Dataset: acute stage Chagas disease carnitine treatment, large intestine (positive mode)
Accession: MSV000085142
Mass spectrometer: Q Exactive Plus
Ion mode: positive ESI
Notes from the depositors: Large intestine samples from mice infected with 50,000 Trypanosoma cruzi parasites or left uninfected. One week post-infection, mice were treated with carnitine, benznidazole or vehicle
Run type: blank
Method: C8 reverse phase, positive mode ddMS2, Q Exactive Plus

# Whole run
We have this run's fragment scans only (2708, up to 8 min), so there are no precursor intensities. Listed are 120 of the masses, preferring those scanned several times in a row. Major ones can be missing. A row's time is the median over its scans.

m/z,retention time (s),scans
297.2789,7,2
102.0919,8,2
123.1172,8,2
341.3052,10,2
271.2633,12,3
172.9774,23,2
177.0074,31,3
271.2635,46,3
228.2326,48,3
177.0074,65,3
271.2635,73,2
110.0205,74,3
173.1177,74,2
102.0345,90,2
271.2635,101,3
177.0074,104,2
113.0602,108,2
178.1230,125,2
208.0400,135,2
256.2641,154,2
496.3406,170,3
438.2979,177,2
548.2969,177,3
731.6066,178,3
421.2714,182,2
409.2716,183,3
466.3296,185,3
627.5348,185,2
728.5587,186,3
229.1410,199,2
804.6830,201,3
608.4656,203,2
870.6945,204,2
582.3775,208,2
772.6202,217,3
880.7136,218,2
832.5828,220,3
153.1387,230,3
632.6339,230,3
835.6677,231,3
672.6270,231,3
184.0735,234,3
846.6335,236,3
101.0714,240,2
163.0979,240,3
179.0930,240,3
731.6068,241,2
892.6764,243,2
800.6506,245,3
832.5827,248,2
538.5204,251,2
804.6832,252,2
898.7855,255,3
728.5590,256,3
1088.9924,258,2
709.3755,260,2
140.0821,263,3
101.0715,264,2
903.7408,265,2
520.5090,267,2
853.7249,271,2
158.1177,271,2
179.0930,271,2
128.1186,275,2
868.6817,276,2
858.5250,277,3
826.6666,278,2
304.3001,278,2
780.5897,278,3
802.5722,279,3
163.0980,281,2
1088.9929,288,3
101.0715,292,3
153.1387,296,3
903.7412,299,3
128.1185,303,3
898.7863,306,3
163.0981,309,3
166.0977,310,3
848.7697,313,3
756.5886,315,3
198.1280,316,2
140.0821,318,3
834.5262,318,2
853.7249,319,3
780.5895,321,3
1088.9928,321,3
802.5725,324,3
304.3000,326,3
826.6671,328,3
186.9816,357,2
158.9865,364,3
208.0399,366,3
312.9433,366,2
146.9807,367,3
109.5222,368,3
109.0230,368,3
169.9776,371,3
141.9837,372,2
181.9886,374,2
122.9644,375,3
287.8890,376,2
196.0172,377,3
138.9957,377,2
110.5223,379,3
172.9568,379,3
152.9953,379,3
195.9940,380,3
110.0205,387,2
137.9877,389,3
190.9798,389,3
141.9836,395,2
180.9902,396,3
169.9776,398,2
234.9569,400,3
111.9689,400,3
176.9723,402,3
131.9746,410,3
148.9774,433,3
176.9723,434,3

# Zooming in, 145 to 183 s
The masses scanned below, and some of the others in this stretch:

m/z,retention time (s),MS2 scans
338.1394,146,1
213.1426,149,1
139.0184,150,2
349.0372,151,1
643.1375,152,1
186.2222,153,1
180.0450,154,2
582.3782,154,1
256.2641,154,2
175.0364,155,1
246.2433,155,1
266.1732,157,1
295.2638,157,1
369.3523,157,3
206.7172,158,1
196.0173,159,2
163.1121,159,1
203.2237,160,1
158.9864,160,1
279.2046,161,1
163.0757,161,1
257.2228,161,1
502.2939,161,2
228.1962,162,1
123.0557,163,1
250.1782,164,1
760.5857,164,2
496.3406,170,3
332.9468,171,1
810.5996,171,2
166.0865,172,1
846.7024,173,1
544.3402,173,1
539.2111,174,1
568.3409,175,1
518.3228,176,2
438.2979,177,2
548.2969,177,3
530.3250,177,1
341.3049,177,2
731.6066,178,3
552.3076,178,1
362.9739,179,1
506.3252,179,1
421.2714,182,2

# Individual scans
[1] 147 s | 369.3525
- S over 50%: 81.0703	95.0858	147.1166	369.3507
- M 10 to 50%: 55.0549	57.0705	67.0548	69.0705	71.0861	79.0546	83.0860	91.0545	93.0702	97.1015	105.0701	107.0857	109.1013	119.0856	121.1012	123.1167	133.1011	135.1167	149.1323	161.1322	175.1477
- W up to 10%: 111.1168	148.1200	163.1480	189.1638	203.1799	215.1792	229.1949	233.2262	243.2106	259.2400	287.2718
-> Assigned ions: 147.1166 C11H15+, 81.0703 C6H9+. Ion formula C27H45+; adduct and structure open. Confidence 1.00. Likely class: Steroids and steroid derivatives.

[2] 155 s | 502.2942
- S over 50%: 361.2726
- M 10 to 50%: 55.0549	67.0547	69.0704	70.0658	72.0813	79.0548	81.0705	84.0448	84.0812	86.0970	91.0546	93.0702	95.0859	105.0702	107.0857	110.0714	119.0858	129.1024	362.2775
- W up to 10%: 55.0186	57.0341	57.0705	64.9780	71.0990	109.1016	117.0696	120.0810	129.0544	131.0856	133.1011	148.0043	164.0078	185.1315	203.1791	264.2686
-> Fragment formulas: 84.0812 C5H10N+, 70.0658 C4H8N+. Level 3: LPE 20:4 | C25H44NO7P | [M+H]+.

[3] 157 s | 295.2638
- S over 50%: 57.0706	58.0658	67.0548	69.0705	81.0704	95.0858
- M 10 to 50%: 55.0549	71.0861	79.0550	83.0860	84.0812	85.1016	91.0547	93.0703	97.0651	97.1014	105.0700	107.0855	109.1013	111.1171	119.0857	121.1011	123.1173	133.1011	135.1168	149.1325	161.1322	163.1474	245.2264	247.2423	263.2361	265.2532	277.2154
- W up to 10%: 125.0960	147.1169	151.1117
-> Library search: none. No formula scored well. Losses from the precursor: CH2O to 265.2532. Low-mass fragments fit 95.0858 C7H11+, 83.0860 C6H11+, 81.0704 C6H9+, 69.0705 C5H9+, 67.0548 C5H7+.

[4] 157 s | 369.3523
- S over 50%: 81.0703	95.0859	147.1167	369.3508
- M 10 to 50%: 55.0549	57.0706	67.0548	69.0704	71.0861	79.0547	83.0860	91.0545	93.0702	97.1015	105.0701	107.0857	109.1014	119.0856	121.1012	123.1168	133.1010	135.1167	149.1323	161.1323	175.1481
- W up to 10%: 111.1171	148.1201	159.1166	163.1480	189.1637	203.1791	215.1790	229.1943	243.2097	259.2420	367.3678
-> Fragment formulas: 95.0859 C7H11+, 81.0703 C6H9+. Ion formula C27H45+; adduct and structure open. Confidence 1.00. Likely class: Steroids and steroid derivatives.

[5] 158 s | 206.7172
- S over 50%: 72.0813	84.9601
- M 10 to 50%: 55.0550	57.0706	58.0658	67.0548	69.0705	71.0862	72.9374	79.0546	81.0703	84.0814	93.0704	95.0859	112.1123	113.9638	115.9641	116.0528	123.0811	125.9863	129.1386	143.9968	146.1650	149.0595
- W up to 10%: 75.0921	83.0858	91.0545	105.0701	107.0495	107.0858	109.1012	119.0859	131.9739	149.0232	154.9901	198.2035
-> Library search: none. No formula scored well.

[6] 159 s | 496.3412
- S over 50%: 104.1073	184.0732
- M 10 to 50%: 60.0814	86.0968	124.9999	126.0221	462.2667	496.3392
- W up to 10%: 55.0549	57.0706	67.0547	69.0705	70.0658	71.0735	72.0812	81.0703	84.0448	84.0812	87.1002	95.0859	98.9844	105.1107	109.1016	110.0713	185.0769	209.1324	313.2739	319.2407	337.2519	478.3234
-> Fragment formulas: 184.0732 C5H15NO4P+, 124.9999 C2H6O4P+, 104.1073 C5H14NO+, 86.0968 C5H12N+, 84.0812 C5H10N+, 60.0814 C3H10N+. lysophosphatidylcholine; LPC 16:0; C24H50NO7P; [M+H]+.

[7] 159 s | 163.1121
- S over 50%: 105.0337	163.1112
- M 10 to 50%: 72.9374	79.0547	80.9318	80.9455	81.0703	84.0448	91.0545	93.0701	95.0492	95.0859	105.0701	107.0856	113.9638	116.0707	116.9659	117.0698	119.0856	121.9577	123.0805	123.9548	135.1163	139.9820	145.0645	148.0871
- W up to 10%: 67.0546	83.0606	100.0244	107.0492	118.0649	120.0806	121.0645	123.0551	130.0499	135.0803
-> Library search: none. No formula scored well. Losses from the precursor: CO to 135.1163, C2H4 to 135.0803, C2H6O to 117.0698, C5H8 to 95.0492. Low-mass fragments fit 123.0805 C8H11O+, 119.0856 C9H11+, 117.0698 C9H9+, 105.0701 C8H9+, 91.0545 C7H7+. Possible markers: 91.0545 (benzyl or tropylium).

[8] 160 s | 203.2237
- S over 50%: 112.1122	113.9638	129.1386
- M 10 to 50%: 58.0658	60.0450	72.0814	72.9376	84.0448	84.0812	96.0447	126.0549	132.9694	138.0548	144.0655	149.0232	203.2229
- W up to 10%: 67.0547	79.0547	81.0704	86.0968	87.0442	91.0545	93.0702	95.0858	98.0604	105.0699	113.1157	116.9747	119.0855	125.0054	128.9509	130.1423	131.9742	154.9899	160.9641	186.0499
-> Ion formula probably C10H27N4+. Much of the strong signal is not assigned to this ion.

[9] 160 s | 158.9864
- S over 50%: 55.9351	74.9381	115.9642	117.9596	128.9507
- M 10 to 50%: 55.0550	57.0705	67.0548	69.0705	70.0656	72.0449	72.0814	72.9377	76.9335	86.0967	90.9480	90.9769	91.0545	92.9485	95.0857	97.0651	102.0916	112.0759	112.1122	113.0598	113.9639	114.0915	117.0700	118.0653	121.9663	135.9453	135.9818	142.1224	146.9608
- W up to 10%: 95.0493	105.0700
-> Likely inorganic or metal-containing ion. This scan alone may not settle the call. Confidence 0.78.

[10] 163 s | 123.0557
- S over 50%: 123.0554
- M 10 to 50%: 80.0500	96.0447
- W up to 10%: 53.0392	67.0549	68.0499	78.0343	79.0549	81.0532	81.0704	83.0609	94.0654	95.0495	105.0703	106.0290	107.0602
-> The precursor loses H3N (ammonia) to 106.0290, CHN (hydrogen cyanide) to 96.0447, CHNO (isocyanic acid) to 80.0500. [M+H]+ of C6H6N2O. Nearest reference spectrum Nicotinamide, NC(=O)c1cccnc1; the fit is partial, so an isomer is as likely. The spectrum does not separate it from Isonicotinamide (NC(=O)c1ccncc1). Compound class: Organoheterocyclic compounds / Pyridines and derivatives.

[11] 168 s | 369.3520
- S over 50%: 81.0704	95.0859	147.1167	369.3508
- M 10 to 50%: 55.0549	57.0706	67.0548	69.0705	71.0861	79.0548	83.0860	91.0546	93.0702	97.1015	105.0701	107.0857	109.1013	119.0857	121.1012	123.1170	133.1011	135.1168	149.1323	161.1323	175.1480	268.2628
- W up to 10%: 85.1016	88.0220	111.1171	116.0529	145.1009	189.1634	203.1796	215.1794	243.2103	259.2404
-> Assigned product ions: 161.1323 C12H17+, 147.1167 C11H15+, 135.1168 C10H15+, 109.1013 C8H13+, 95.0859 C7H11+, 81.0704 C6H9+. Ion formula C27H45+; adduct and structure open. Confidence 1.00. Likely class: Steroids and steroid derivatives.

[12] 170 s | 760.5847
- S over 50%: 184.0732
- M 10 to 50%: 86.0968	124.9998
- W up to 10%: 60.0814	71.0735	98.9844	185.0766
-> Peaks explained: 184.0732 C5H15NO4P+, 124.9998 C2H6O4P+, 86.0968 C5H12N+, 60.0814 C3H10N+. Level 3: PC 34:1 | C42H82NO8P | [M+H]+.

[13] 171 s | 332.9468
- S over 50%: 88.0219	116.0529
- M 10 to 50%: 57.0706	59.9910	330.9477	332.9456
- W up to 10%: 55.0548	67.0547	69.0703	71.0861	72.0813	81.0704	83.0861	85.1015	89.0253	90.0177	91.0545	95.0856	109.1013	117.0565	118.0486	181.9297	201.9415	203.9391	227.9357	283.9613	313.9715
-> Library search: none. No formula scored well. Low-mass fragments fit 95.0856 C7H11+, 72.0813 C4H10N+, 71.0861 C5H11+, 67.0547 C5H7+, 57.0706 C4H9+.

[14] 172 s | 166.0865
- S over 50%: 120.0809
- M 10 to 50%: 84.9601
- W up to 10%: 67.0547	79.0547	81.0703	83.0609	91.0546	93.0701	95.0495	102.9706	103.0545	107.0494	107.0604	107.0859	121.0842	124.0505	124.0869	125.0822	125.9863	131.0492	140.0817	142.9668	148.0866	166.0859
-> Fragments: 120.0809 C8H10N+, 103.0545 C8H7+. [M+H]+ of C9H11NO2; best candidate, uncertain: Phenylalanine, NC(Cc1ccccc1)C(=O)O. Confidence 0.55.
Ranked candidates for C9H11NO2 [M+H]+: Phenylalanine, NC(Cc1ccccc1)C(=O)O 0.55; other 0.45

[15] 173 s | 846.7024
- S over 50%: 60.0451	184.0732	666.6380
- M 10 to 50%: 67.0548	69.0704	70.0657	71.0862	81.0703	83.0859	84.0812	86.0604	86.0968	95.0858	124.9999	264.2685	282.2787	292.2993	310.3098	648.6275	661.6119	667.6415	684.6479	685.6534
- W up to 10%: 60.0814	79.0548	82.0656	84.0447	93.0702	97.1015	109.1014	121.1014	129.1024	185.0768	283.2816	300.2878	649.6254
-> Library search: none. No formula scored well. Losses from the precursor: C6H12O6 to 666.6380. Low-mass fragments fit 86.0968 C5H12N+, 81.0703 C6H9+, 69.0704 C5H9+, 67.0548 C5H7+, 60.0451 C2H6NO+.

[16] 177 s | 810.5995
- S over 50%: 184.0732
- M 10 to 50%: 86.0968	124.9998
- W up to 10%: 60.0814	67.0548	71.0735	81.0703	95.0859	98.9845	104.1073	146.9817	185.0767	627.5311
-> Fragments: 184.0732 C5H15NO4P+, 86.0968 C5H12N+. C46H85NO8P+; most likely C46H84NO8P as [M+H]+. No structure assigned. Confidence 0.94. Likely class: Glycerophospholipids.

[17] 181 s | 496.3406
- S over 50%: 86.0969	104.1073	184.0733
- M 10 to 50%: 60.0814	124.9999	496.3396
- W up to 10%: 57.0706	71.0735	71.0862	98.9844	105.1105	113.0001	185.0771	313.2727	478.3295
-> Fragments: 478.3295 C24H49NO6P+, 184.0733 C5H15NO4P+, 124.9999 C2H6O4P+, 104.1073 C5H14NO+, 86.0969 C5H12N+, 60.0814 C3H10N+. lysophosphatidylcholine; LPC 16:0; C24H50NO7P; [M+H]+.

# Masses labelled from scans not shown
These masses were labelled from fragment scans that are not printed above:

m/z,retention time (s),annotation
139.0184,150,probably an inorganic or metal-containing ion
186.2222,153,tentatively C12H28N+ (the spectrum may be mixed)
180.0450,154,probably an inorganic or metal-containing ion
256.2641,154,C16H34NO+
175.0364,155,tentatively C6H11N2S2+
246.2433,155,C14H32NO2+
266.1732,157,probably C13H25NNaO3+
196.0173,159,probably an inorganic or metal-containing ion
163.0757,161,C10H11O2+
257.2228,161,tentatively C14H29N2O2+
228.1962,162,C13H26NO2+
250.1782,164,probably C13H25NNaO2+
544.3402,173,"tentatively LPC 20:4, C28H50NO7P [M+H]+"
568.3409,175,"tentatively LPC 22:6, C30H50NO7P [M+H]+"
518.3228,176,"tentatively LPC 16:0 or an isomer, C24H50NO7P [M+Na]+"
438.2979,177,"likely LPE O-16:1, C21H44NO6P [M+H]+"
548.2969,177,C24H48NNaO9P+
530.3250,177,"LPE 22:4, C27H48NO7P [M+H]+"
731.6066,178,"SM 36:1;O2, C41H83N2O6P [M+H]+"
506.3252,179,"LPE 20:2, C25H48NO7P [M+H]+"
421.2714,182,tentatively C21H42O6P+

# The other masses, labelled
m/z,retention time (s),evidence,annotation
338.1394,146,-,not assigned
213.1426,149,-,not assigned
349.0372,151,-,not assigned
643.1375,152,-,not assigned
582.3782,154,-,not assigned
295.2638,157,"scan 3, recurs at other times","not assigned (perhaps background, or a peak's tail)"
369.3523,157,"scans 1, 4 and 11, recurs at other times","C27H45+ (perhaps background, or a peak's tail)"
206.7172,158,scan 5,not assigned
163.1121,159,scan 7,not assigned
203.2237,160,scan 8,tentatively C10H27N4+ (the spectrum may be mixed)
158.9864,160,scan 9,probably an inorganic or metal-containing ion
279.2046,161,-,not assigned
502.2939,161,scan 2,"LPE 20:4, C25H44NO7P [M+H]+"
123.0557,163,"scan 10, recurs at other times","tentatively Nicotinamide or an isomer, C6H6N2O [M+H]+ (perhaps background, or a peak's tail)"
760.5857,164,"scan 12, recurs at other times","PC 34:1, C42H82NO8P [M+H]+ (perhaps background, or a peak's tail)"
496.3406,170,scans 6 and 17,"LPC 16:0, C24H50NO7P [M+H]+"
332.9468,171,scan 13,not assigned
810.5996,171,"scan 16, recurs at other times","probably C46H84NO8P [M+H]+ (perhaps background, or a peak's tail)"
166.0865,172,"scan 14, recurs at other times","tentatively Phenylalanine, C9H11NO2 [M+H]+ (perhaps background, or a peak's tail)"
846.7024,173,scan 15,not assigned
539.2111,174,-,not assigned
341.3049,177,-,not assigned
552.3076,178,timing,probably [M+Na]+ of the molecule that gives 530.3250 (LPE 22:4)
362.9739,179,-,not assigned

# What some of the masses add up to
- At 177 s, 2 masses probably come from one molecule, LPE 22:4 (C27H48NO7P): 530.3250 [M+H]+ and 552.3076 [M+Na]+.